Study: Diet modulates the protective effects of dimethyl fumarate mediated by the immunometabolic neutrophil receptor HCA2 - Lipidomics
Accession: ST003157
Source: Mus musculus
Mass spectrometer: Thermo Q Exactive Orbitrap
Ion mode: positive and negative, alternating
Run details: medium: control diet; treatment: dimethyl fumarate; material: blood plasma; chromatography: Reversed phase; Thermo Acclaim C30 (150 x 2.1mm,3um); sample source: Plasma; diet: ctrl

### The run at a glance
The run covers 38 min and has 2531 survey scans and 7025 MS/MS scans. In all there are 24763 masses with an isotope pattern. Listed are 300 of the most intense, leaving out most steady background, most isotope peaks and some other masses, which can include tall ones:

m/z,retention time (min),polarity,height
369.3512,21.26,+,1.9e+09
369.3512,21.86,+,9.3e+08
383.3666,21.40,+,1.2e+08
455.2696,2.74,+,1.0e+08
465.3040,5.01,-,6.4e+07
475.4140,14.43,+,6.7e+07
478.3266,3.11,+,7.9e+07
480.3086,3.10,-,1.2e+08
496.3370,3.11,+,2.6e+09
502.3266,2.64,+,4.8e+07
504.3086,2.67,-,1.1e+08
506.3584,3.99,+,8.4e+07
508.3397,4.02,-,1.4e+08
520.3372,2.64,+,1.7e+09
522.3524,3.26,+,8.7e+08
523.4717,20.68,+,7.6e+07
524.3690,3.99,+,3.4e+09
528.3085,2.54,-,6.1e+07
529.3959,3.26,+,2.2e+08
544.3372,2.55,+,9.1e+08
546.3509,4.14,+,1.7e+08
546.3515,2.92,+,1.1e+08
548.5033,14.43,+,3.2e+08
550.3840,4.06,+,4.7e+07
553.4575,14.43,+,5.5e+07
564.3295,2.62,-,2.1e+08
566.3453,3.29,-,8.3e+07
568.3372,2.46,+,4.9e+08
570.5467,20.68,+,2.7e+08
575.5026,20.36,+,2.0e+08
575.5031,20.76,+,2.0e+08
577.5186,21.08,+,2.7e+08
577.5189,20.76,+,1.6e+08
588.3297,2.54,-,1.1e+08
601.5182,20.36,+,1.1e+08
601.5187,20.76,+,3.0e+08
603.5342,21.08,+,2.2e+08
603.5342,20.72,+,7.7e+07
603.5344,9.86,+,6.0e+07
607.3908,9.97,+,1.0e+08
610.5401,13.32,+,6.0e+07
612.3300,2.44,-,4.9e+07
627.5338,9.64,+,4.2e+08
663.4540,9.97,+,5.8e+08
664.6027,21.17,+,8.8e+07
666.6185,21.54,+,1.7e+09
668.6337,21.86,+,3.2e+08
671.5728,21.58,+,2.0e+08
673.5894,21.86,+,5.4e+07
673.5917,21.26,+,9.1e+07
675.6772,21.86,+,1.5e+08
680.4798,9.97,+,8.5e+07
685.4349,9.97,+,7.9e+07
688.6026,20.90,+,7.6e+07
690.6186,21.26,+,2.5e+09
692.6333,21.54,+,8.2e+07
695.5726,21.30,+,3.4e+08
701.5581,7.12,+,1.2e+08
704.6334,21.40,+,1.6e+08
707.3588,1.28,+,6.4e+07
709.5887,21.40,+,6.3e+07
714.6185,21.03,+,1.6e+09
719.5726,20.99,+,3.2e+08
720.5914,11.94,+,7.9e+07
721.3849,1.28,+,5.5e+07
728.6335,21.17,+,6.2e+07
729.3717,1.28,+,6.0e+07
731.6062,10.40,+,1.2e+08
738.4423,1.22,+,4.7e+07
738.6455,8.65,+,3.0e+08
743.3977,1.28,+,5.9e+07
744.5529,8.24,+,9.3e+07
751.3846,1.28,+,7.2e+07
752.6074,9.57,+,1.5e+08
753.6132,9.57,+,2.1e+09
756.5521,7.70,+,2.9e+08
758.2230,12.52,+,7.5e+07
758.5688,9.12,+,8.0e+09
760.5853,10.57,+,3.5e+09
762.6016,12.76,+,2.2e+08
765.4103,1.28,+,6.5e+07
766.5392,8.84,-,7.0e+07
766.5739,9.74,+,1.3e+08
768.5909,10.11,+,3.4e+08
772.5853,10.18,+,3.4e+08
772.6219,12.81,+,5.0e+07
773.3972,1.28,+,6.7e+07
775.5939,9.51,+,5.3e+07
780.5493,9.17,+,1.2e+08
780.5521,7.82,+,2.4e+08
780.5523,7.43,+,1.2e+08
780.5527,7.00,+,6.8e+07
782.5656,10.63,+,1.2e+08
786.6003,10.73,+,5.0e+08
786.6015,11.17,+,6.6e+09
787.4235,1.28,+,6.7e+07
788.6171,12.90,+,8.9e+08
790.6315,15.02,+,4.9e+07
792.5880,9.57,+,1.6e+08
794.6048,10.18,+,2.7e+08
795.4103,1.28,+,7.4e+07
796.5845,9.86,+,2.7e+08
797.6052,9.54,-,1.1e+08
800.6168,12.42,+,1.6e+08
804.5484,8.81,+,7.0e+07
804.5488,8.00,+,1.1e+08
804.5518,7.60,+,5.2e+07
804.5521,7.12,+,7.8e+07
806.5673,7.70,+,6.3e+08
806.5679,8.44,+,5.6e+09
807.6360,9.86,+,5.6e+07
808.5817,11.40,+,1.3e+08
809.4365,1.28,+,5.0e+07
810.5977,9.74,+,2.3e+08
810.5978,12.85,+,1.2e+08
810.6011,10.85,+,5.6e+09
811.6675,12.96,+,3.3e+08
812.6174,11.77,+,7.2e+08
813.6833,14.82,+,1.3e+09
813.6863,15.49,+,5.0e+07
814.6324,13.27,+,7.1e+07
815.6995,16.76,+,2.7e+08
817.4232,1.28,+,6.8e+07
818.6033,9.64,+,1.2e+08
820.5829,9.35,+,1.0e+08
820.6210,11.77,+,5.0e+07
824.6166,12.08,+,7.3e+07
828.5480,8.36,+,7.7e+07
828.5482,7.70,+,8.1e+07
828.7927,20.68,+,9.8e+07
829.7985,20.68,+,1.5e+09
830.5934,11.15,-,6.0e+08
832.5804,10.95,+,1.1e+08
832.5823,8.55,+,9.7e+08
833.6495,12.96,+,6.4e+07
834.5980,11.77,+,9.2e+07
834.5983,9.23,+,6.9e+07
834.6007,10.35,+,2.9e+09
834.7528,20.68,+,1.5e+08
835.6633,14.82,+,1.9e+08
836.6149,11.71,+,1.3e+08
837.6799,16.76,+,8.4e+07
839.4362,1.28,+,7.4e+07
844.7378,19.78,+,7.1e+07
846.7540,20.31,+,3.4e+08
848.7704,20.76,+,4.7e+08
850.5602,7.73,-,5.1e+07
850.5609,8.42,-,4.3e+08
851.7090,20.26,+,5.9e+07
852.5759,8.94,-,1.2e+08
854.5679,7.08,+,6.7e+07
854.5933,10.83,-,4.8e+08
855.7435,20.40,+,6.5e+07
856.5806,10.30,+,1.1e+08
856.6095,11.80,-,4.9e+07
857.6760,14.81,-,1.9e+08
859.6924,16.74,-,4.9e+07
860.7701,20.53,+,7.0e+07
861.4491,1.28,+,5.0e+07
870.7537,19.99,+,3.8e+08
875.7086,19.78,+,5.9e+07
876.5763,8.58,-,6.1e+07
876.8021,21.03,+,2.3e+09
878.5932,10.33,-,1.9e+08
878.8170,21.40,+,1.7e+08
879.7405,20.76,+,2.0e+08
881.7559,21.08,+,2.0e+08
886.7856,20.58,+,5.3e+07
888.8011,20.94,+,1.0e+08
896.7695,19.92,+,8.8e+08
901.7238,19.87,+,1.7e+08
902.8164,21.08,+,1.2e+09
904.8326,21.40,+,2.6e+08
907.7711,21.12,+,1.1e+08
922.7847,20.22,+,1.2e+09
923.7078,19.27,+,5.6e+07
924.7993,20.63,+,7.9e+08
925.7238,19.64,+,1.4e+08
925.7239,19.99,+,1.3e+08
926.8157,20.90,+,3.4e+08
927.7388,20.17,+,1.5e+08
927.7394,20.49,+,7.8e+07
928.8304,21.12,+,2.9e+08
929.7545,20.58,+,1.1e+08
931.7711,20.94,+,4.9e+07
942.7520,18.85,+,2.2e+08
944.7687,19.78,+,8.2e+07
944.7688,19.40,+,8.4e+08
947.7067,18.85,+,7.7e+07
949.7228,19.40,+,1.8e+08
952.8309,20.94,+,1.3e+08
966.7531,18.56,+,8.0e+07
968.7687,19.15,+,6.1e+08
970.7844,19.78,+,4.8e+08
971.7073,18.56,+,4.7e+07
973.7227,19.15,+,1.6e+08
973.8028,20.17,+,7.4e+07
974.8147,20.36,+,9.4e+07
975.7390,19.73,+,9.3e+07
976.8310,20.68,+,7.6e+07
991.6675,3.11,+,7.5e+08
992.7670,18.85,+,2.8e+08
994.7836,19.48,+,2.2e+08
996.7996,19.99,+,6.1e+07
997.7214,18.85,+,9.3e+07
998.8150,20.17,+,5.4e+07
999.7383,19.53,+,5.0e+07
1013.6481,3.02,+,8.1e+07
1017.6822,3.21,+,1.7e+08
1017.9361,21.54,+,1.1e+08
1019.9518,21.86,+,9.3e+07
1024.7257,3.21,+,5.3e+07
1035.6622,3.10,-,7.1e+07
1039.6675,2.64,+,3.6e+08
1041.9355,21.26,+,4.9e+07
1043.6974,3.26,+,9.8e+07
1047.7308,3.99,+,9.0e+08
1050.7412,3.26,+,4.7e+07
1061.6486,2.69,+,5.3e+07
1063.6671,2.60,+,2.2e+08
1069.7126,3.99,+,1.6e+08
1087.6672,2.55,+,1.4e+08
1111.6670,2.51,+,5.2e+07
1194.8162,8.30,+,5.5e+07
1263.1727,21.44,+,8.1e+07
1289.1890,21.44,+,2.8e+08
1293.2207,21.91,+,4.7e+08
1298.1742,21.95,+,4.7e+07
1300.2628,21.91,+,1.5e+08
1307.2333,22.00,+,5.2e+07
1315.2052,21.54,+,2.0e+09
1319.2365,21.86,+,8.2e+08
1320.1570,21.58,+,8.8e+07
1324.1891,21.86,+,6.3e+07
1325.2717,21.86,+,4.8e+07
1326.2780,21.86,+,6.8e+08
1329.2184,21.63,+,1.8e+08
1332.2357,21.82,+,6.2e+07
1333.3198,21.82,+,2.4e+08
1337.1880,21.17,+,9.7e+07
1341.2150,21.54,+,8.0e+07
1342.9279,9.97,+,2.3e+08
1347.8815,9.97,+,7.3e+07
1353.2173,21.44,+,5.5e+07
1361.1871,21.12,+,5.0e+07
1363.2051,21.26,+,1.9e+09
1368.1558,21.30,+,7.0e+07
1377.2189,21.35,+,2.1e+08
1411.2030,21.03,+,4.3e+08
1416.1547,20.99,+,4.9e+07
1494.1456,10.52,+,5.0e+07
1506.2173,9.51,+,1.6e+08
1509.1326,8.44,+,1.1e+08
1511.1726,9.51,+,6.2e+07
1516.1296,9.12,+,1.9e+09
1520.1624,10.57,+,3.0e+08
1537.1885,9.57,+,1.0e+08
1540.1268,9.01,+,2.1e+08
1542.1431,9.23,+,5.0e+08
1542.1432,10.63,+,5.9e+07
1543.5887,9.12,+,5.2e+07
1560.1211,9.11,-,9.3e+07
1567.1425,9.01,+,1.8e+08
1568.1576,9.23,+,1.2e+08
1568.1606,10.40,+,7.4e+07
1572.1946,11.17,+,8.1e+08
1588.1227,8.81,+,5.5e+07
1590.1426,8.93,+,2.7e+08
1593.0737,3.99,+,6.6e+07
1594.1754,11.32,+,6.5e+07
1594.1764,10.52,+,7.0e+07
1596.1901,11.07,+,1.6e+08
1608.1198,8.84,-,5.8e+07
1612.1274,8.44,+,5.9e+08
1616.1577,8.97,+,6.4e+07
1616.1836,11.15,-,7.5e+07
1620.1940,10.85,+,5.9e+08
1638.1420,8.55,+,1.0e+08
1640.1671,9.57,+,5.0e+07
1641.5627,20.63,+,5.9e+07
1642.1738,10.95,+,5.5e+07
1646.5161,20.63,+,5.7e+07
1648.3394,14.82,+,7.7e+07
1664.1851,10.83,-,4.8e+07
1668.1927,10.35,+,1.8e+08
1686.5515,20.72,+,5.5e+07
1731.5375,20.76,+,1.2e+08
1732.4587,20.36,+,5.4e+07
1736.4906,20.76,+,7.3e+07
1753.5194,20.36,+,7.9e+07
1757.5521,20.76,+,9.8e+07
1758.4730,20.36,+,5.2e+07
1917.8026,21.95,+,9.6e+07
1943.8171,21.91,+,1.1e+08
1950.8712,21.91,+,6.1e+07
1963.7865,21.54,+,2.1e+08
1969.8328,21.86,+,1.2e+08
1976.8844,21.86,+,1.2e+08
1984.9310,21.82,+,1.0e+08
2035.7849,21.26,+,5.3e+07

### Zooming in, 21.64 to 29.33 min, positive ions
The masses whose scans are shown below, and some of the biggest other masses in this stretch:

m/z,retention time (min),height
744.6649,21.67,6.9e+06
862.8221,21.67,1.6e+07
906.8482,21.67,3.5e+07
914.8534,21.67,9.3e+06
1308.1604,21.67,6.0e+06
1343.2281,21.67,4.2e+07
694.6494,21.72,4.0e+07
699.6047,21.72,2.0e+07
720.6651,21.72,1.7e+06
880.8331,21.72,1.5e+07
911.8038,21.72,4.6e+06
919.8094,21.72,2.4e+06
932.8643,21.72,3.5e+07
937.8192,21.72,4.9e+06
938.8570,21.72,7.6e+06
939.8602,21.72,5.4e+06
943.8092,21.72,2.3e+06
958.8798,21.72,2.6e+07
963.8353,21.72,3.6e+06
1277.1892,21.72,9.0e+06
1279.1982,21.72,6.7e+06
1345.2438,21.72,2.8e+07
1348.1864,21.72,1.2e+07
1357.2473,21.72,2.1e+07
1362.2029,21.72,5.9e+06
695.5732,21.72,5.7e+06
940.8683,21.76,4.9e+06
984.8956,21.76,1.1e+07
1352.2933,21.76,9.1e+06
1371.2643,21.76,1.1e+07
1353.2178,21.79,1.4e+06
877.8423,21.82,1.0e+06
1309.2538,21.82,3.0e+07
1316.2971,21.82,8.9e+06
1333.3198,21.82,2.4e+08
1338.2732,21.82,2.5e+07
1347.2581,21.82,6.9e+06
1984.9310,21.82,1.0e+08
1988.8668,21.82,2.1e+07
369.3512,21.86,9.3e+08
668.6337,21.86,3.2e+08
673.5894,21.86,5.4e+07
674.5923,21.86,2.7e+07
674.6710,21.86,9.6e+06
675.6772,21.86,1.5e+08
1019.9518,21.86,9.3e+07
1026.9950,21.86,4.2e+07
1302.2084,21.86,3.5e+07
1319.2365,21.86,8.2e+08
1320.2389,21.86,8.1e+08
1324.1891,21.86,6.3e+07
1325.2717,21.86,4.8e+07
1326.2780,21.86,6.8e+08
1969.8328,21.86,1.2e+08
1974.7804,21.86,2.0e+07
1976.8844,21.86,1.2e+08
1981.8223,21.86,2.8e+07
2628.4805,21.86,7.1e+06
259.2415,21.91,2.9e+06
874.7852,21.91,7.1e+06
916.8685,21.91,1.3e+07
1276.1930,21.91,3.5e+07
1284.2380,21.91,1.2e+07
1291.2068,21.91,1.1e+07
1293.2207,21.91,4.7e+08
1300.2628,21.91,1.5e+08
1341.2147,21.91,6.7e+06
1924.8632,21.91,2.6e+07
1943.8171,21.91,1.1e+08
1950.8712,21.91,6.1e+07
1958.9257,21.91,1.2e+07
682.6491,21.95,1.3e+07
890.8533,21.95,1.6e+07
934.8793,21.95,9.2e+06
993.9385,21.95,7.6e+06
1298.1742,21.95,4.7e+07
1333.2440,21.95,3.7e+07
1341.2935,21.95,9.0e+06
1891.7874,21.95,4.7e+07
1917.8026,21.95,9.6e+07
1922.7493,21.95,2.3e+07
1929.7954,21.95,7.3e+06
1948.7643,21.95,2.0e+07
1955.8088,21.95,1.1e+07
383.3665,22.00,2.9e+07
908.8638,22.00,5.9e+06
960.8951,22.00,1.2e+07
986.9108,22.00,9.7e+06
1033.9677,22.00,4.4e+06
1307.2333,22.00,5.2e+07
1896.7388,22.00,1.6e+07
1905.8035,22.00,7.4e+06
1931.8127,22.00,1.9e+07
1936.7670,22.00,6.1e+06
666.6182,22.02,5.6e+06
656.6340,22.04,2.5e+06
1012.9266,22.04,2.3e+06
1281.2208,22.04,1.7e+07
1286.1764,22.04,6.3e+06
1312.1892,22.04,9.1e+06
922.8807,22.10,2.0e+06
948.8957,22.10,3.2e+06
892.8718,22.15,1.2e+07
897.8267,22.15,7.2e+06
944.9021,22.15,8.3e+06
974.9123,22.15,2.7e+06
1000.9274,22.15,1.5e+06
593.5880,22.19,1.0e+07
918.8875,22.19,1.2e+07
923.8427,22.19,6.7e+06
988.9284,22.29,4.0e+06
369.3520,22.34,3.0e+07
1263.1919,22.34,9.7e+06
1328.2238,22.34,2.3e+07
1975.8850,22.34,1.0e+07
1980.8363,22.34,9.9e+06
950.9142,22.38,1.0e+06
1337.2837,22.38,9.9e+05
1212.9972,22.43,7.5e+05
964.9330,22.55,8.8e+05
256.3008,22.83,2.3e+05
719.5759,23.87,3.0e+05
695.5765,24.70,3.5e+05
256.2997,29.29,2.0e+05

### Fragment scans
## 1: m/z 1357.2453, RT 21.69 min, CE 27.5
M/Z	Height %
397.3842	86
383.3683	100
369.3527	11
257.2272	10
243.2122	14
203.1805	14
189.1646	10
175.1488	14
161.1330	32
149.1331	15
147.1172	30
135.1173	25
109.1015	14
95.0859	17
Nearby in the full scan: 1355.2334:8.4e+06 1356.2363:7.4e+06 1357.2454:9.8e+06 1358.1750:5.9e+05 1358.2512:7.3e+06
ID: Small ions: 161.1330 C12H17+, 149.1331 C11H17+, 147.1172 C11H15+, 135.1173 C10H15+, 109.1015 C8H13+, 95.0859 C7H11+.

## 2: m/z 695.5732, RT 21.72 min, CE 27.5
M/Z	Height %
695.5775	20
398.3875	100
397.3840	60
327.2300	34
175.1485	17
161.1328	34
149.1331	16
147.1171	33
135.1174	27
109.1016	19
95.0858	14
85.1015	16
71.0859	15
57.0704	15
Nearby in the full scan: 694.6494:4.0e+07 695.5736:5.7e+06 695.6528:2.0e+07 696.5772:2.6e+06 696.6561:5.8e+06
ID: Ion C47H76NaO2+, likely [M+Na]+ of C47H76O2; structure open. Estimated probability 0.80. The spectrum may be mixed.
Peak formulas, by exact mass:
57.0704 C4H9+
71.0859 C5H11+
85.1015 C6H13+
95.0858 C7H11+
109.1016 C8H13+
135.1174 C10H15+
147.1171 C11H15+
149.1331 C11H17+
161.1328 C12H17+
175.1485 C13H19+
327.2300 C20H32NaO2+
695.5775 precursor

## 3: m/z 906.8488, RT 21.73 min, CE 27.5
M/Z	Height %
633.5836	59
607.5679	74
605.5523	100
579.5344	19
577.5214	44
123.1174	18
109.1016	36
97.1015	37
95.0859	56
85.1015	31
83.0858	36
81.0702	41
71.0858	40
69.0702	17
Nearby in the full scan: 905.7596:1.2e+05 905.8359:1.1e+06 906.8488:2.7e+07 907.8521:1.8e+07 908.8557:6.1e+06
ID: Lipid: TG 54:1 (C57H108O6, [M+NH4]+).
Peak formulas, by exact mass:
69.0702 C5H9+
71.0858 C5H11+
81.0702 C6H9+
83.0858 C6H11+
85.1015 C6H13+
95.0859 C7H11+
97.1015 C7H13+
109.1016 C8H13+
123.1174 C9H15+
577.5214 C37H69O4+
579.5344 C37H71O4+
605.5523 C39H73O4+
607.5679 C39H75O4+
633.5836 C41H77O4+

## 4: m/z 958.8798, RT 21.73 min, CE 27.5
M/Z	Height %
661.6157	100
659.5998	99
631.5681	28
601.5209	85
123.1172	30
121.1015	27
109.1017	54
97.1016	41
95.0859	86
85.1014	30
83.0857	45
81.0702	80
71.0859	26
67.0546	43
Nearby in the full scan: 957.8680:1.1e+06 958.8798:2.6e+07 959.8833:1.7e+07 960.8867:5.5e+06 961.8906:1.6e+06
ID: Lipid: TG 58:3 (C61H112O6, [M+NH4]+).
Peak formulas, by exact mass:
67.0546 C5H7+
71.0859 C5H11+
81.0702 C6H9+
83.0857 C6H11+
85.1014 C6H13+
95.0859 C7H11+
97.1016 C7H13+
109.1017 C8H13+
121.1015 C9H13+
123.1172 C9H15+
601.5209 C39H69O4+
631.5681 C41H75O4+
659.5998 C43H79O4+
661.6157 C43H81O4+

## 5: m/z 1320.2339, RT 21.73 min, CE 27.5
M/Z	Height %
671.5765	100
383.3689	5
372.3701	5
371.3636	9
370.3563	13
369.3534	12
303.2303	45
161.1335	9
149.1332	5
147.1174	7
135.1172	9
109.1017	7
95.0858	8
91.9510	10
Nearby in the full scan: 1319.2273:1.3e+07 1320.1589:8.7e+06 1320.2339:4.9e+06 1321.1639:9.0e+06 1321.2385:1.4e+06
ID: Small ions: 161.1335 C12H17+, 149.1332 C11H17+, 147.1174 C11H15+, 135.1172 C10H15+, 109.1017 C8H13+, 95.0858 C7H11+. The spectrum may be mixed.

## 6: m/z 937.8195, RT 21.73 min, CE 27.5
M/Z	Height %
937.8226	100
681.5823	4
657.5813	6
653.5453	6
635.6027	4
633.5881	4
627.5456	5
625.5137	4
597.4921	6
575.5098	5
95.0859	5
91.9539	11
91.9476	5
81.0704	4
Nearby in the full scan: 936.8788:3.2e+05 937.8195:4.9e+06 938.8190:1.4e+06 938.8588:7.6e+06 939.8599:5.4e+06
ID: Best ion formula, uncertain: C59H110NaO6+. Estimated probability 0.79. Likely class: Glycerolipids.
Peak formulas, by exact mass:
81.0704 C6H9+
95.0859 C7H11+
633.5881 C41H77O4+
635.6027 C41H79O4+
681.5823 C43H78NaO4+
937.8226 precursor

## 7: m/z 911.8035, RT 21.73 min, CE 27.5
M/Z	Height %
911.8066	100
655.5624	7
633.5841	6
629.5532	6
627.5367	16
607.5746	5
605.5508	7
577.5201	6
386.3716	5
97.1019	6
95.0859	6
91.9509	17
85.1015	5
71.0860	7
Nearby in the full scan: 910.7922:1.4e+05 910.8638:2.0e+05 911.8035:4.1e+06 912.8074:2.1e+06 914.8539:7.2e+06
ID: Appears at about the same time as scan 3, and the two masses fit one molecule, C57H108O6, as [M+NH4]+ there and [M+Na]+ here. From this scan alone: Best ion formula, uncertain: C59H107O6+. This scan alone may not settle the call. Estimated probability 0.88.
Peak formulas, by exact mass:
71.0860 C5H11+
85.1015 C6H13+
95.0859 C7H11+
97.1019 C7H13+
577.5201 C37H69O4+
605.5508 C39H73O4+
627.5367 C41H71O4+
629.5532 C41H73O4+
633.5841 C41H77O4+
911.8066 precursor

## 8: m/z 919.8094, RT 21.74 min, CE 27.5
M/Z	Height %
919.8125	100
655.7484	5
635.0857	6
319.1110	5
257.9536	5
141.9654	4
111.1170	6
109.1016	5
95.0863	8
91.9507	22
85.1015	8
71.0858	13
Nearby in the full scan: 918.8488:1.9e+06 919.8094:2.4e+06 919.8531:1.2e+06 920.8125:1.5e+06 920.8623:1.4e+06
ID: Best ion formula, uncertain: C59H108NaO5+. This ion alone may not settle the call.

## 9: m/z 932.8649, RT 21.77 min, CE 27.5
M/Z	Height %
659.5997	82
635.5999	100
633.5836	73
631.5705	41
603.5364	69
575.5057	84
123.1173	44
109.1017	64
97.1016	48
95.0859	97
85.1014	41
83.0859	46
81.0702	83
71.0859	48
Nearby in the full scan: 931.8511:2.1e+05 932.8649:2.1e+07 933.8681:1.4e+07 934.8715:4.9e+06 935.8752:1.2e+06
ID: Lipid: TG 56:2 (C59H110O6, [M+NH4]+). Sum composition; the individual chains are not resolved.
Peak formulas, by exact mass:
71.0859 C5H11+
81.0702 C6H9+
83.0859 C6H11+
85.1014 C6H13+
95.0859 C7H11+
97.1016 C7H13+
109.1017 C8H13+
123.1173 C9H15+
575.5057 C37H67O4+
603.5364 C39H71O4+
631.5705 C41H75O4+
633.5836 C41H77O4+
635.5999 C41H79O4+
659.5997 C43H79O4+

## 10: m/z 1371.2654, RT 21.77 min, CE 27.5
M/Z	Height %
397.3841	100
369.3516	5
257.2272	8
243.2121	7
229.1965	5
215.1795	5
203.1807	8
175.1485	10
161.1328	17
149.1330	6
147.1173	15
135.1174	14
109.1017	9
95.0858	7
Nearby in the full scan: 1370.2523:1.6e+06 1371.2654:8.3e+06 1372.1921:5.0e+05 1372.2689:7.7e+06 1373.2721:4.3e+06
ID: [2M+NH4]+ of C47H80O2; probably SE 29:1/18:2, CCCCCC=CCC=CCCCCCCCC(=O)OC1CCC2(C)C(=CCC3C2CCC2(C)C(C(C)CCC(CC)C(C)C)CCC32)C1 or a near isomer. Estimated probability 0.89. Likely class: Steroids and steroid derivatives. This ion alone may not settle the call.
Peak formulas, by exact mass:
95.0858 C7H11+
109.1017 C8H13+
135.1174 C10H15+
147.1173 C11H15+
149.1330 C11H17+
161.1328 C12H17+
175.1485 C13H19+
203.1807 C15H23+
215.1795 C16H23+
229.1965 C17H25+
243.2121 C18H27+
257.2272 C19H29+
369.3516 C27H45+
397.3841 C29H49+

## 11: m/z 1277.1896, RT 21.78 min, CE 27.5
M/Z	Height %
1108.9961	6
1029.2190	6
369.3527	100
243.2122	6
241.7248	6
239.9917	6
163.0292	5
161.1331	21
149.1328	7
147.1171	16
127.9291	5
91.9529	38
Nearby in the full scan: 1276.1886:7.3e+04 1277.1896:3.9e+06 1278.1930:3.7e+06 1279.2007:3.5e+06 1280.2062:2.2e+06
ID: Small ions: 161.1331 C12H17+, 149.1328 C11H17+, 147.1171 C11H15+.

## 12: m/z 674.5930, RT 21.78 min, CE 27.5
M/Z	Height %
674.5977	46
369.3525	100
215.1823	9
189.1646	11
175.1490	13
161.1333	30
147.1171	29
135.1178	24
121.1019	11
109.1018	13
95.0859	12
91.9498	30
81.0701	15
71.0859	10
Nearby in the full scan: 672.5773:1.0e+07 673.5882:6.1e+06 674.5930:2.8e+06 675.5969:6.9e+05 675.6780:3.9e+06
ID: Probably CE 18:1, C45H78O2, as [M+Na]+. What was isolated is the M+1 isotope of that ion. Estimated probability 0.74.

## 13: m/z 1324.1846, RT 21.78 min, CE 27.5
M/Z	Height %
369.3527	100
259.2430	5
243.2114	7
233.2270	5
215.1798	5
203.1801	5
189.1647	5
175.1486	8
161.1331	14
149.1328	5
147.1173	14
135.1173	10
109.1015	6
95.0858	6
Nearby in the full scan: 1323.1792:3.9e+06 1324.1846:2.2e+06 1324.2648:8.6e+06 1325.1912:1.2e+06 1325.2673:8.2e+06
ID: Probably CE 18:1, C45H78O2, as [2M+Na]+. This ion alone may not settle the call. Estimated probability 0.71. The spectrum may be mixed.
Peak formulas, by exact mass:
95.0858 C7H11+
109.1015 C8H13+
135.1173 C10H15+
147.1173 C11H15+
149.1328 C11H17+
161.1331 C12H17+
175.1486 C13H19+
189.1647 C14H21+
203.1801 C15H23+
215.1798 C16H23+
233.2270 C17H29+
243.2114 C18H27+
259.2430 C19H31+

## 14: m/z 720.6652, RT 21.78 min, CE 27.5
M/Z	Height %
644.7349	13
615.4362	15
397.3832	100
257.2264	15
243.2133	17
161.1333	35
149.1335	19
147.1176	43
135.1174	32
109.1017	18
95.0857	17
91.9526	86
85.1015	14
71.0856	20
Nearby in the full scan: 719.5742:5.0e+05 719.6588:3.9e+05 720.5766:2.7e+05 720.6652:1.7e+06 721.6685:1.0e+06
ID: Ion C49H86NO2+, likely [M+NH4]+ of C49H82O2; structure open. Estimated probability 1.00.
Peak formulas, by exact mass:
71.0856 C5H11+
85.1015 C6H13+
95.0857 C7H11+
109.1017 C8H13+
135.1174 C10H15+
147.1176 C11H15+
149.1335 C11H17+
161.1333 C12H17+
257.2264 C19H29+
397.3832 C29H49+
Chance of each structure for C49H82O2 [M+NH4]+:
CCC=CCC=CCC=CCCCCCCCCCC(=O)OC1CCC2(C)C(=CCC3C2CCC2(C)C(C(C)CCC(CC)C(C)C)CCC32)C1 0.29
CCCCCC=CCC=CCC=CCCCCCCC(=O)OC1CCC2(C)C(=CCC3C2CCC2(C)C(C(C)CCC(CC)C(C)C)CCC32)C1 0.19
CCCCCCCCCC=CC=CCCCCCCCC(=O)OC1CCC2(C)C(=CCC3C2CCC2(C)C(C(C)C=CC(C)C(C)C)CCC32)C1 0.05
CCCCCC=CCC=CCC=CCC=CCCCC(=O)OC1CCC2(C)C(CCC3C2CCC2(C)C(C(C)CCC(CC)C(C)C)CCC32)C1 0.04
CCCCCC=CCC=CCCCCCCCCCC(=O)OC1CCC2(C)C(=CCC3C2CCC2(C)C(C(C)C=CC(CC)C(C)C)CCC32)C1 0.03
not listed 0.40

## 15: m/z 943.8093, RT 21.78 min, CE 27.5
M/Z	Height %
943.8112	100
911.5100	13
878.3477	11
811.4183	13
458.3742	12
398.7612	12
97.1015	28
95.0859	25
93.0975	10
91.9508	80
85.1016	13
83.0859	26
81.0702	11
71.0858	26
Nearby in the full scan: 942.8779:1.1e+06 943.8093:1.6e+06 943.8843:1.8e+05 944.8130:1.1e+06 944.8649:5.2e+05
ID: Small ions: 97.1015 C7H13+, 95.0859 C7H11+, 85.1016 C6H13+, 83.0859 C6H11+, 81.0702 C6H9+, 71.0858 C5H11+.

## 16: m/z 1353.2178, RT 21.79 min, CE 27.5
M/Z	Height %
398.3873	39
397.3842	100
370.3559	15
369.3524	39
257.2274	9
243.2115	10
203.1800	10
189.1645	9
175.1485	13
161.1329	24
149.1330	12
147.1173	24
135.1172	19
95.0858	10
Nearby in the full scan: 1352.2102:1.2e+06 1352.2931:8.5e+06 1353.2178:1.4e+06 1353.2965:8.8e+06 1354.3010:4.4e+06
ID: Small ions: 161.1329 C12H17+, 149.1330 C11H17+, 147.1173 C11H15+, 135.1172 C10H15+, 95.0858 C7H11+. The spectrum may be mixed.

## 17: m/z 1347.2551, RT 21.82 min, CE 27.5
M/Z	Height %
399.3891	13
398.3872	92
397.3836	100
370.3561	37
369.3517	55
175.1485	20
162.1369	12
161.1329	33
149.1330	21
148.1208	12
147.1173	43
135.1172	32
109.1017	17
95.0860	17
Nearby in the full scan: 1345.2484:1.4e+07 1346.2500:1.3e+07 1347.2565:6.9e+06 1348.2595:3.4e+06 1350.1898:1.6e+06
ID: Small ions: 161.1329 C12H17+, 149.1330 C11H17+, 147.1173 C11H15+, 135.1172 C10H15+, 109.1017 C8H13+, 95.0860 C7H11+.

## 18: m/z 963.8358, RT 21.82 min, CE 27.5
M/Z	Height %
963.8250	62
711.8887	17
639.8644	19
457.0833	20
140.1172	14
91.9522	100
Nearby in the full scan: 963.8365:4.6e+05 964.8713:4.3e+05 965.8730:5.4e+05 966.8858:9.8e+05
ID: Elutes with scan 4, and together they fit one molecule, C61H112O6, as [M+NH4]+ there and [M+Na]+ here. That would make the ion C61H112NaO6+.

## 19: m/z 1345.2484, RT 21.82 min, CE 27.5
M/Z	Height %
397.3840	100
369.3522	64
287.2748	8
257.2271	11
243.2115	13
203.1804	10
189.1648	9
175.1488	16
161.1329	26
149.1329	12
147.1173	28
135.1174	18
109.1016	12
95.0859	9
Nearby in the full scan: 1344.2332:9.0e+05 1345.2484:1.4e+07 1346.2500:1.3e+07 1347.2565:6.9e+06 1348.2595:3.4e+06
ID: Small ions: 161.1329 C12H17+, 149.1329 C11H17+, 147.1173 C11H15+, 135.1174 C10H15+, 109.1016 C8H13+, 95.0859 C7H11+.

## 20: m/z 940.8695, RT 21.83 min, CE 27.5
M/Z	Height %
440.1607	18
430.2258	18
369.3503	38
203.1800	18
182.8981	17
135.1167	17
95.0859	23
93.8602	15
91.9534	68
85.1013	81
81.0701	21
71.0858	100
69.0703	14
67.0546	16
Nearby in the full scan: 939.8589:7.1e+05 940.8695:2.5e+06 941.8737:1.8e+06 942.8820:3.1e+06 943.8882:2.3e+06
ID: Small ions: 135.1167 C10H15+, 95.0859 C7H11+, 85.1013 C6H13+, 81.0701 C6H9+, 71.0858 C5H11+, 69.0703 C5H9+, 67.0546 C5H7+.

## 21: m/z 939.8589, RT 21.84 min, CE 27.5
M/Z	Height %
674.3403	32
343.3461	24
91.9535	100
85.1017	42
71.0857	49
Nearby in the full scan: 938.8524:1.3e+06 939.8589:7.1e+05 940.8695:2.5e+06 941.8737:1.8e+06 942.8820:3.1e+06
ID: Small ions: 85.1017 C6H13+, 71.0857 C5H11+.

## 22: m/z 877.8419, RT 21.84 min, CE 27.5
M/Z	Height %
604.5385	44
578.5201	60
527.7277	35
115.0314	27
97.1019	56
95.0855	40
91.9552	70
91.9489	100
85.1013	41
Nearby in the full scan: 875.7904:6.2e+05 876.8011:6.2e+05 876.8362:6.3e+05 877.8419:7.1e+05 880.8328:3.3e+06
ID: Best ion formula, uncertain: C56H110NO5+. What was isolated is the M+1 isotope of that ion.

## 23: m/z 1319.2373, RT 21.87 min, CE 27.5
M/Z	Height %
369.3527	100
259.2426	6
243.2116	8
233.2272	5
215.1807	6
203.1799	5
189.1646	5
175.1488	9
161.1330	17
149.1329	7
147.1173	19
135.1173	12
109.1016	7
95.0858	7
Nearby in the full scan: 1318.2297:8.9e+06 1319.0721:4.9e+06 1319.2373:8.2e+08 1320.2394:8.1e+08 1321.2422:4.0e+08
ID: Comes out with scan 13, and together they fit one molecule, C45H78O2, as [2M+Na]+ there and [2M+NH4]+ here. A weak lead: CE 18:1, C45H78O2, [2M+NH4]+. This ion alone may not settle the call. Estimated probability 0.68.
Peak formulas, by exact mass:
95.0858 C7H11+
109.1016 C8H13+
135.1173 C10H15+
147.1173 C11H15+
149.1329 C11H17+
161.1330 C12H17+
175.1488 C13H19+
189.1646 C14H21+
203.1799 C15H23+
215.1807 C16H23+
233.2272 C17H29+
243.2116 C18H27+
259.2426 C19H31+
369.3527 C27H45+

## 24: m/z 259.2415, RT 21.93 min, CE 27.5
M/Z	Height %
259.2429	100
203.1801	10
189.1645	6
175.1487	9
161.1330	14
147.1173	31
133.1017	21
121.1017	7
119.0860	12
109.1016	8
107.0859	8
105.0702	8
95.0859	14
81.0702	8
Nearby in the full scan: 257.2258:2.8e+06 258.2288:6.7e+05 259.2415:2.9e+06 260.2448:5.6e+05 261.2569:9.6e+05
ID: Ion formula C19H31+; adduct and structure open. Estimated probability 0.95.
Peak formulas, by exact mass:
81.0702 C6H9+ (loss of C13H22)
95.0859 C7H11+ (loss of C12H20)
105.0702 C8H9+ (loss of C11H22)
107.0859 C8H11+ (loss of C11H20)
109.1016 C8H13+ (loss of C11H18)
119.0860 C9H11+ (loss of C10H20)
121.1017 C9H13+ (loss of C10H18)
133.1017 C10H13+ (loss of C9H18)
147.1173 C11H15+ (loss of C8H16)
161.1330 C12H17+ (loss of C7H14)
175.1487 C13H19+ (loss of C6H12)
189.1645 C14H21+ (loss of C5H10)
203.1801 C15H23+ (loss of C4H8)
259.2429 precursor

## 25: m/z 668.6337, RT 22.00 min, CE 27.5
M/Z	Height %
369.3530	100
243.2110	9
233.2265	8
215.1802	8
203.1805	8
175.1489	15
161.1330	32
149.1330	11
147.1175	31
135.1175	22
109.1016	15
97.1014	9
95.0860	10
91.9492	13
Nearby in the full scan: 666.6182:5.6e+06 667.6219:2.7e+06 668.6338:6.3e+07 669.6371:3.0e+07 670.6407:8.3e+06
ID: This mass peaks at the same time as that of scan 13, and the two masses fit one molecule, C45H78O2, as [2M+Na]+ there and [M+NH4]+ here. [M+NH4]+ of CE 18:1, C45H78O2 (rule-based lipid annotation). The chain is known only by its carbons and double bonds.
Peak formulas, by exact mass:
95.0860 C7H11+
97.1014 C7H13+
109.1016 C8H13+
135.1175 C10H15+
147.1175 C11H15+
149.1330 C11H17+
161.1330 C12H17+
175.1489 C13H19+
203.1805 C15H23+
215.1802 C16H23+
233.2265 C17H29+
243.2110 C18H27+
369.3530 C27H45+

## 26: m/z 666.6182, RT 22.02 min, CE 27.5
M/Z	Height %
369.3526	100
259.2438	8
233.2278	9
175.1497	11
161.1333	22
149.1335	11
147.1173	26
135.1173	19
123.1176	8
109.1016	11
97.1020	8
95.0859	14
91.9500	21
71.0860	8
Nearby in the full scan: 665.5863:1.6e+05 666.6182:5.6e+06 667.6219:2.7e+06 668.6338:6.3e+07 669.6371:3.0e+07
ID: [M+NH4]+ of CE 18:2, C45H76O2 (rule-based lipid annotation). Double-bond position and branching are not determined.
Peak formulas, by exact mass:
71.0860 C5H11+
95.0859 C7H11+
97.1020 C7H13+
109.1016 C8H13+
123.1176 C9H15+
135.1173 C10H15+
147.1173 C11H15+
149.1335 C11H17+
161.1333 C12H17+
175.1497 C13H19+
233.2278 C17H29+
259.2438 C19H31+
369.3526 C27H45+

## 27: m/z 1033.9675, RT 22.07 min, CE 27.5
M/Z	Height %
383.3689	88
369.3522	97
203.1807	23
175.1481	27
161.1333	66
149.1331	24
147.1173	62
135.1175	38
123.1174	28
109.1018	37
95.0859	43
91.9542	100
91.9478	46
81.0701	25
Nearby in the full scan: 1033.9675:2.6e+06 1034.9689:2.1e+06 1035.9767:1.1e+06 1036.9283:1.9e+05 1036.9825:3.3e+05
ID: Small ions: 161.1333 C12H17+, 149.1331 C11H17+, 147.1173 C11H15+, 135.1175 C10H15+, 123.1174 C9H15+, 109.1018 C8H13+, 95.0859 C7H11+, 81.0701 C6H9+.

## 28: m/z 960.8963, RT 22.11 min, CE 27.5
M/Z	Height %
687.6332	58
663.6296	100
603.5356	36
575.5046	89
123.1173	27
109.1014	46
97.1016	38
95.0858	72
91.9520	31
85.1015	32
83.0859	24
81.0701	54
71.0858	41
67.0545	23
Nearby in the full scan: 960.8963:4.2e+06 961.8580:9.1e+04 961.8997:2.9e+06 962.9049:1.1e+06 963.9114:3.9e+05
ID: Level 3: TG 58:2 | C61H114O6 | [M+NH4]+. Only the total of carbons and double bonds is known.
Peak formulas, by exact mass:
67.0545 C5H7+
71.0858 C5H11+
81.0701 C6H9+
83.0859 C6H11+
85.1015 C6H13+
95.0858 C7H11+
97.1016 C7H13+
109.1014 C8H13+
123.1173 C9H15+
575.5046 C37H67O4+
603.5356 C39H71O4+
663.6296 C43H83O4+
687.6332 C45H83O4+

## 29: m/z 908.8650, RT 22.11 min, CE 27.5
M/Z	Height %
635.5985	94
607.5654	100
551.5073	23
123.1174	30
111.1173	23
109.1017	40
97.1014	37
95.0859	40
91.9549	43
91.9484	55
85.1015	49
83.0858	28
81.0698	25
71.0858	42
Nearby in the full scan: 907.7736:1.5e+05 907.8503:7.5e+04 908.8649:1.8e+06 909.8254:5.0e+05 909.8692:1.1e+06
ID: [M+NH4]+ of TG 54:0, C57H110O6 (rule-based lipid annotation). Only the total of carbons and double bonds is known.
Peak formulas, by exact mass:
71.0858 C5H11+
81.0698 C6H9+
83.0858 C6H11+
85.1015 C6H13+
95.0859 C7H11+
97.1014 C7H13+
109.1017 C8H13+
111.1173 C8H15+
123.1174 C9H15+
551.5073 C35H67O4+
607.5654 C39H75O4+
635.5985 C41H79O4+

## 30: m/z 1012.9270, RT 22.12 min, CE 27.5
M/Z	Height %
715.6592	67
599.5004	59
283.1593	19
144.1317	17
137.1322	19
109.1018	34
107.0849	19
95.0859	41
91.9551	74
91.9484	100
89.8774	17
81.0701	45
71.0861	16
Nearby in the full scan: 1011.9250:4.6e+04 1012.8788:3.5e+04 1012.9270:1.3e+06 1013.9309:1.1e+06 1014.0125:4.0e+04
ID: [M+NH4]+ of TG 62:4, C65H118O6 (rule-based lipid annotation).
Peak formulas, by exact mass:
71.0861 C5H11+
81.0701 C6H9+
95.0859 C7H11+
107.0849 C8H11+
109.1018 C8H13+
137.1322 C10H17+
283.1593 C18H21NO2+•
715.6592 C47H87O4+

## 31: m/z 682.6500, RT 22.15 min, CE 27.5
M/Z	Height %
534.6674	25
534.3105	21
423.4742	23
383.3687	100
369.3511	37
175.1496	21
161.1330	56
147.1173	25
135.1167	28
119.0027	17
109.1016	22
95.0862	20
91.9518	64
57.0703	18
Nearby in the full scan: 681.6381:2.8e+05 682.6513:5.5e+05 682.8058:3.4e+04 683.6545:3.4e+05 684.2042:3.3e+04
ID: Ion C46H84NO2+, likely [M+NH4]+ of C46H80O2; structure open. Estimated probability 0.96. Likely class: Steroids and steroid derivatives.
Peak formulas, by exact mass:
57.0703 C4H9+
95.0862 C7H11+
109.1016 C8H13+
135.1167 C10H15+
147.1173 C11H15+
161.1330 C12H17+
175.1496 C13H19+
369.3511 C27H45+
383.3687 C28H47+

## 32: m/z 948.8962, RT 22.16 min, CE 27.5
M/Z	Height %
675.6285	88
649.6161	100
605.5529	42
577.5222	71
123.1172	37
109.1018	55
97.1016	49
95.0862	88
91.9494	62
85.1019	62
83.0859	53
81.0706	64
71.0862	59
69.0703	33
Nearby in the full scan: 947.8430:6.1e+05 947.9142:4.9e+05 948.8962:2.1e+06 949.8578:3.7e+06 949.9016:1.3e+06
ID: triacylglycerol; TG 57:1; C60H114O6; [M+NH4]+.
Peak formulas, by exact mass:
69.0703 C5H9+
71.0862 C5H11+
81.0706 C6H9+
83.0859 C6H11+
85.1019 C6H13+
95.0862 C7H11+
97.1016 C7H13+
109.1018 C8H13+
123.1172 C9H15+
577.5222 C37H69O4+
605.5529 C39H73O4+
649.6161 C42H81O4+
675.6285 C44H83O4+

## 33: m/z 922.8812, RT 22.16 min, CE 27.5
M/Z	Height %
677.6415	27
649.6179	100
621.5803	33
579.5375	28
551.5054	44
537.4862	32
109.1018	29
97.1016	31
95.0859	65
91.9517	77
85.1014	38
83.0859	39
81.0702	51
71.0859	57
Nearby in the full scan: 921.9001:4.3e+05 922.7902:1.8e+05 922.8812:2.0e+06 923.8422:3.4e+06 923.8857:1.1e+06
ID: triacylglycerol; TG 55:0; C58H112O6; [M+NH4]+.
Peak formulas, by exact mass:
71.0859 C5H11+
81.0702 C6H9+
83.0859 C6H11+
85.1014 C6H13+
95.0859 C7H11+
97.1016 C7H13+
109.1018 C8H13+
537.4862 C34H65O4+
551.5054 C35H67O4+
579.5375 C37H71O4+
621.5803 C40H77O4+
649.6179 C42H81O4+

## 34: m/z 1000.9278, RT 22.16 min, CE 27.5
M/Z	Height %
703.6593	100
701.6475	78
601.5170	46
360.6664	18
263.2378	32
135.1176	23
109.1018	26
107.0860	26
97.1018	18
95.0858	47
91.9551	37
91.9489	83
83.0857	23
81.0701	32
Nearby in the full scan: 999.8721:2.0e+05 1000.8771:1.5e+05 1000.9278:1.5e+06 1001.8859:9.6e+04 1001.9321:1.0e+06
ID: Level 3: TG 61:3 | C64H118O6 | [M+NH4]+.
Peak formulas, by exact mass:
81.0701 C6H9+
83.0857 C6H11+
95.0858 C7H11+
97.1018 C7H13+
107.0860 C8H11+
109.1018 C8H13+
135.1176 C10H15+
263.2378 C18H31O+
601.5170 C39H69O4+
701.6475 C46H85O4+
703.6593 C46H87O4+

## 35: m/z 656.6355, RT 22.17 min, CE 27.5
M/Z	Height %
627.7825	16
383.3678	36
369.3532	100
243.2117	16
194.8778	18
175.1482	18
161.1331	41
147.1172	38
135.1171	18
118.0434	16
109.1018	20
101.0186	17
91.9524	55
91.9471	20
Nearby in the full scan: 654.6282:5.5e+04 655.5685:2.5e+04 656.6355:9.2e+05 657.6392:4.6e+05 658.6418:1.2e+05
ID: CE 17:0, C44H78O2, [M+NH4]+; cholesteryl ester by its class-specific fragments. The spectrum gives chain length, not branching or attachment site.
Peak formulas, by exact mass:
109.1018 C8H13+
135.1171 C10H15+
147.1172 C11H15+
161.1331 C12H17+
175.1482 C13H19+
243.2117 C18H27+
369.3532 C27H45+
383.3678 C28H47+

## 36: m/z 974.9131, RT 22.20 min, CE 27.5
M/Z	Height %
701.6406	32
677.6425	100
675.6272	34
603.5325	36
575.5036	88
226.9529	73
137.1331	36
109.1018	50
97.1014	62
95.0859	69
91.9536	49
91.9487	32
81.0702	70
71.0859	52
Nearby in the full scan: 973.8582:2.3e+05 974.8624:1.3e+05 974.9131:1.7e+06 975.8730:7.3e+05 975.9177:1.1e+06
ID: Ion formula C62H120NO6+; adduct and structure open. Estimated probability 0.99.
Peak formulas, by exact mass:
71.0859 C5H11+
81.0702 C6H9+
95.0859 C7H11+
97.1014 C7H13+
109.1018 C8H13+
137.1331 C10H17+
575.5036 C37H67O4+
603.5325 C39H71O4+
675.6272 C44H83O4+
677.6425 C44H85O4+

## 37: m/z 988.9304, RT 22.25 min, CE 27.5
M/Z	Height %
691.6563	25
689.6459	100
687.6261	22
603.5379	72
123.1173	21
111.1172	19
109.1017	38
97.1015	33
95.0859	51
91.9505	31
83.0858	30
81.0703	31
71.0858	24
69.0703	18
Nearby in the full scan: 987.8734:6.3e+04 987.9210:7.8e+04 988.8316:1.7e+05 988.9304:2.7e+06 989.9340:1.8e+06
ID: [M+NH4]+ of TG 60:2, C63H118O6 (rule-based lipid annotation).
Peak formulas, by exact mass:
69.0703 C5H9+
71.0858 C5H11+
81.0703 C6H9+
83.0858 C6H11+
95.0859 C7H11+
97.1015 C7H13+
109.1017 C8H13+
111.1172 C8H15+
123.1173 C9H15+
603.5379 C39H71O4+
687.6261 C45H83O4+
689.6459 C45H85O4+

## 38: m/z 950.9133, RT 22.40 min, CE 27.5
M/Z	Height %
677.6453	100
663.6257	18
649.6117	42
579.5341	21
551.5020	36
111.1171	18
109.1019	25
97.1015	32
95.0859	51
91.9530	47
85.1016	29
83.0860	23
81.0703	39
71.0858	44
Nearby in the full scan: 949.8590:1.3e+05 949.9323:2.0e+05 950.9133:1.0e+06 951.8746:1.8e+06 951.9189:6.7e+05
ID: [M+NH4]+ of TG 57:0, C60H116O6 (rule-based lipid annotation).
Peak formulas, by exact mass:
71.0858 C5H11+
81.0703 C6H9+
83.0860 C6H11+
85.1016 C6H13+
95.0859 C7H11+
97.1015 C7H13+
109.1019 C8H13+
111.1171 C8H15+
551.5020 C35H67O4+
579.5341 C37H71O4+
649.6117 C42H81O4+
677.6453 C44H85O4+

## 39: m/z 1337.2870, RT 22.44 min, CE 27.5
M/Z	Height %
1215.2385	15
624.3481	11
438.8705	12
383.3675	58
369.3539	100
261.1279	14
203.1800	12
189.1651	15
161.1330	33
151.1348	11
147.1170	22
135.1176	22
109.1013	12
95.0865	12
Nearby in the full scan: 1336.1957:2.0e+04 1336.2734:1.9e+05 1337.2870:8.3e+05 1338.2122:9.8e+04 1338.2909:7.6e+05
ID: Small ions: 161.1330 C12H17+, 147.1170 C11H15+, 135.1176 C10H15+, 109.1013 C8H13+, 95.0865 C7H11+.

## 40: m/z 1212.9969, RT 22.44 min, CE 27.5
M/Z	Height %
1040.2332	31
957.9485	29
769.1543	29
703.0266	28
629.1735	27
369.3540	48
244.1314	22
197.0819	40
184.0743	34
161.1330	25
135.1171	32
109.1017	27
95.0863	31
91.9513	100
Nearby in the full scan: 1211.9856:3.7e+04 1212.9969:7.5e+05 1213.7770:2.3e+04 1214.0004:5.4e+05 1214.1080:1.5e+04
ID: Small ions: 161.1330 C12H17+, 135.1171 C10H15+, 109.1017 C8H13+, 95.0863 C7H11+.

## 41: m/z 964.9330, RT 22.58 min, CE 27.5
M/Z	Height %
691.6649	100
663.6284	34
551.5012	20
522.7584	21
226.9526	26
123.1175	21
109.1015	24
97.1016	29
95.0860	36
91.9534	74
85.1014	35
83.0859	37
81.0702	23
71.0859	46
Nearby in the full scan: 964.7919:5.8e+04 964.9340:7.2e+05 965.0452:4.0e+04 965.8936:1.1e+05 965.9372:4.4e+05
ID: Best ion formula, uncertain: C61H122NO6+.
Peak formulas, by exact mass:
71.0859 C5H11+
81.0702 C6H9+
83.0859 C6H11+
85.1014 C6H13+
95.0860 C7H11+
97.1016 C7H13+
109.1015 C8H13+
123.1175 C9H15+
551.5012 C35H67O4+
663.6284 C43H83O4+
691.6649 C45H87O4+

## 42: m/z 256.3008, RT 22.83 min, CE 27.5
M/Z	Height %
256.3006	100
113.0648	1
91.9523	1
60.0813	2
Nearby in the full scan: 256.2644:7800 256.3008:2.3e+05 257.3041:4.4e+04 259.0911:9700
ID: Ion formula C17H38N+; adduct and structure open. Estimated probability 0.92. Likely class: Organonitrogen compounds.
Peak formulas, by exact mass:
60.0813 C3H10N+ (loss of C14H28)
256.3006 precursor
Chance of each structure for C17H38N [M]+:
Trimethyltetradecylammonium, CCCCCCCCCCCCCC[N+](C)(C)C 0.41
not listed 0.59

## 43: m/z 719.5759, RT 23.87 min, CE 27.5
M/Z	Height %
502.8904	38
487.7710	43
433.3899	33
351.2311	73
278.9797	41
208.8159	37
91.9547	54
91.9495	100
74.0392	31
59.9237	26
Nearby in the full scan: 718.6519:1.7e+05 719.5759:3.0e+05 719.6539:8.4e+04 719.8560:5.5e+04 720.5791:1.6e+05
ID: Best ion formula, uncertain: C49H76NaO2+. This scan alone may not settle the call. Some main peaks are unassigned, so the spectrum may be mixed.

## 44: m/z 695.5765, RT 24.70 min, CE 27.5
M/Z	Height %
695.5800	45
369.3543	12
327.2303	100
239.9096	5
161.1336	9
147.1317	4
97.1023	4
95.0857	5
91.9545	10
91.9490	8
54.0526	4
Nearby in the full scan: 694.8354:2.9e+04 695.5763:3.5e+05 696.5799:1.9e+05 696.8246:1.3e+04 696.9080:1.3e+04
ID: [M+Na]+ of CE 20:4, C47H76O2. Estimated probability 0.91.
Peak formulas, by exact mass:
95.0857 C7H11+
97.1023 C7H13+
161.1336 C12H17+
327.2303 C20H32NaO2+
369.3543 C27H45+
695.5800 precursor

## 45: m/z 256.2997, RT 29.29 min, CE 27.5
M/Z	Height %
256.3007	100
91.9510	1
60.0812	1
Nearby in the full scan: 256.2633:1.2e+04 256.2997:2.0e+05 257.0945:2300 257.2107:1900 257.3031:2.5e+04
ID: Trimethyltetradecylammonium, CCCCCCCCCCCCCC[N+](C)(C)C or a close isomer (C17H38N, [M]+). Estimated probability 0.92. Likely class: Organonitrogen compounds.
Peak formulas, by exact mass:
60.0812 C3H10N+ (loss of C14H28)
256.3007 precursor

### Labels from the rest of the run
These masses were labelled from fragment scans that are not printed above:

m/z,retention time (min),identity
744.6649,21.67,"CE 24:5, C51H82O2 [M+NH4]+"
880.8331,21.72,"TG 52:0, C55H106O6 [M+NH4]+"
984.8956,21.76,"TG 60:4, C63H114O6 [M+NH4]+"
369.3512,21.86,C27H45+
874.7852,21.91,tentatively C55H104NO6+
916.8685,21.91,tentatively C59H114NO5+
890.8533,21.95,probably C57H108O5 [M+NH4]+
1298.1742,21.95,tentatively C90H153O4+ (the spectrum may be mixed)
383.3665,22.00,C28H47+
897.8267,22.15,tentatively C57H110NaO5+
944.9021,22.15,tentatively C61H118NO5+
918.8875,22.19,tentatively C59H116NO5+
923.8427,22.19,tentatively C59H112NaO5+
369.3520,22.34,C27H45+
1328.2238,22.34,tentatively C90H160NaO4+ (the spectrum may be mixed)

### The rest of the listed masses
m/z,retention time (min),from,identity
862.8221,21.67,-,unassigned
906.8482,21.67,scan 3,"TG 54:1, C57H108O6 [M+NH4]+"
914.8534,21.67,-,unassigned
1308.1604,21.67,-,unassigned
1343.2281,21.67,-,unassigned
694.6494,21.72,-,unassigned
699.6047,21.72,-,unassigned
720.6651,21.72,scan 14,probably C49H82O2 [M+NH4]+
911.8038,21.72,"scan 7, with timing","tentatively C59H107O6+, though it may just be [M+Na]+ of the molecule that gives 906.8482 (TG 54:1)"
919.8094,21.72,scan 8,tentatively C59H108NaO5+
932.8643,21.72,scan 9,"TG 56:2, C59H110O6 [M+NH4]+"
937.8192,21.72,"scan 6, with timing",probably [M+Na]+ of the molecule that gives 932.8643 (TG 56:2)
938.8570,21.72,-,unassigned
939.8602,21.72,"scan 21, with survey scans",probably an isotope peak of 938.8570
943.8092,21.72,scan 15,unassigned
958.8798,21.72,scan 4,"TG 58:3, C61H112O6 [M+NH4]+"
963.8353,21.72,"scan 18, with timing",probably [M+Na]+ of the molecule that gives 958.8798 (TG 58:3)
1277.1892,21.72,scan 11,unassigned
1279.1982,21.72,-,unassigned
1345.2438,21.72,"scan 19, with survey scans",probably an isotope peak of 1343.2281
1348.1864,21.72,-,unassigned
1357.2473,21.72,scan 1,unassigned
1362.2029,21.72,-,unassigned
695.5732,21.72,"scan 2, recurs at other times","probably C47H76O2 [M+Na]+ (the spectrum may be mixed) (perhaps background, or a peak's tail)"
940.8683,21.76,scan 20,unassigned
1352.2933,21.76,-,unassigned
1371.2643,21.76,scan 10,"likely SE 29:1/18:2 or an isomer, C47H80O2 [2M+NH4]+"
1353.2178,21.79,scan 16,unassigned
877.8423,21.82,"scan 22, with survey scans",probably an isotope peak of 876.8391
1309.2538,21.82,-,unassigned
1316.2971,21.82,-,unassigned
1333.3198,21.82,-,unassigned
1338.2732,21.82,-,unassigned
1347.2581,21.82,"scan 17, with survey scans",probably an isotope peak of 1343.2281
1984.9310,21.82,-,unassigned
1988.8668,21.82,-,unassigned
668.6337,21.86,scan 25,"CE 18:1, C45H78O2 [M+NH4]+"
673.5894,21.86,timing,probably [M+Na]+ of the molecule that gives 668.6337 (CE 18:1)
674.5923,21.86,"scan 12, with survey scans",probably an isotope peak of 673.5894
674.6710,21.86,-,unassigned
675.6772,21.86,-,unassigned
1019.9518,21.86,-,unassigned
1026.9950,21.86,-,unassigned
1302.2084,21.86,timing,probably [2M+H]+ of the molecule that gives 668.6337 (CE 18:1)
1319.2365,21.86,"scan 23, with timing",probably [2M+NH4]+ of the molecule that gives 668.6337 (CE 18:1)
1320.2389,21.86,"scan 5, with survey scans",probably an isotope peak of 1319.2365
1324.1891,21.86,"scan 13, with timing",probably [2M+Na]+ of the molecule that gives 668.6337 (CE 18:1)
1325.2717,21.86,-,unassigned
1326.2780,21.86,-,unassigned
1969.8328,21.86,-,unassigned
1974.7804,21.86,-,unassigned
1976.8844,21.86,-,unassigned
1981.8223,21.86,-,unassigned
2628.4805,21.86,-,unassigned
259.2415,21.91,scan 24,C19H31+
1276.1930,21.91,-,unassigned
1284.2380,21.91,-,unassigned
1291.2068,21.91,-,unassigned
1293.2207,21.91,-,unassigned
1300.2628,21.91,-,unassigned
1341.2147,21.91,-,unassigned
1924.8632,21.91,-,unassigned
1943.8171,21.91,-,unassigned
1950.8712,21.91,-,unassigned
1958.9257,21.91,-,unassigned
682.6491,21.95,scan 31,probably C46H80O2 [M+NH4]+
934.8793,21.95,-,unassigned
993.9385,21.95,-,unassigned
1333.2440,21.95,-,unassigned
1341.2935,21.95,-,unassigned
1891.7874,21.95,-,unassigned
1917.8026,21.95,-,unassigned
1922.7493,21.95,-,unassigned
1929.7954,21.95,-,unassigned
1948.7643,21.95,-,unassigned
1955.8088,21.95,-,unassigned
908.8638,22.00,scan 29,"TG 54:0, C57H110O6 [M+NH4]+"
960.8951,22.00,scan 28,"TG 58:2, C61H114O6 [M+NH4]+"
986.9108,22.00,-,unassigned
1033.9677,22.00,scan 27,unassigned
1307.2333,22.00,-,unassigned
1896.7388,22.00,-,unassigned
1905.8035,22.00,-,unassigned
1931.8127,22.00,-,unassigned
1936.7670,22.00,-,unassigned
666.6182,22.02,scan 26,"CE 18:2, C45H76O2 [M+NH4]+"
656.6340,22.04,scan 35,"CE 17:0, C44H78O2 [M+NH4]+"
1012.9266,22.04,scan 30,"TG 62:4, C65H118O6 [M+NH4]+"
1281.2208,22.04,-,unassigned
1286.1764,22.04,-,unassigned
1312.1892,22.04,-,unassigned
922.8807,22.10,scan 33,"TG 55:0, C58H112O6 [M+NH4]+"
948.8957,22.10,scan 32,"TG 57:1, C60H114O6 [M+NH4]+"
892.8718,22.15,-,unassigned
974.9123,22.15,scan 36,C62H120NO6+
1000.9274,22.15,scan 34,"TG 61:3, C64H118O6 [M+NH4]+"
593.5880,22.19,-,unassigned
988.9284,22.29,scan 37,"TG 60:2, C63H118O6 [M+NH4]+"
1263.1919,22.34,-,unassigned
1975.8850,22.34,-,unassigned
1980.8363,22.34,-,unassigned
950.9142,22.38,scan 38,"TG 57:0, C60H116O6 [M+NH4]+"
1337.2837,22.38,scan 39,unassigned
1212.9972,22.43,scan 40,unassigned
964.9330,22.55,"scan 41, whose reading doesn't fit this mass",unassigned
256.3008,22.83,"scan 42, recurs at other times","C17H38N+ (perhaps background, or a peak's tail)"
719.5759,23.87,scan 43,tentatively C49H76NaO2+ (the spectrum may be mixed)
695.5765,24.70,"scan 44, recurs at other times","CE 20:4, C47H76O2 [M+Na]+ (perhaps background, or a peak's tail)"
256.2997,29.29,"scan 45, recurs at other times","Trimethyltetradecylammonium or an isomer, C17H38N [M]+, usually a lab contaminant (perhaps background, or a peak's tail)"

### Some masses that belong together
- At 21.72 min, 2 masses probably come from one molecule, TG 56:2 (C59H110O6): 932.8643 [M+NH4]+ and 937.8192 [M+Na]+.
- At 21.72 min, 2 masses probably come from one molecule, TG 58:3 (C61H112O6): 958.8798 [M+NH4]+ and 963.8353 [M+Na]+.
- At 21.86 min, 5 masses probably come from one molecule, CE 18:1 (C45H78O2): 668.6337 [M+NH4]+, 673.5894 [M+Na]+, 1302.2084 [2M+H]+, 1324.1891 [2M+Na]+ and 1319.2365 [2M+NH4]+.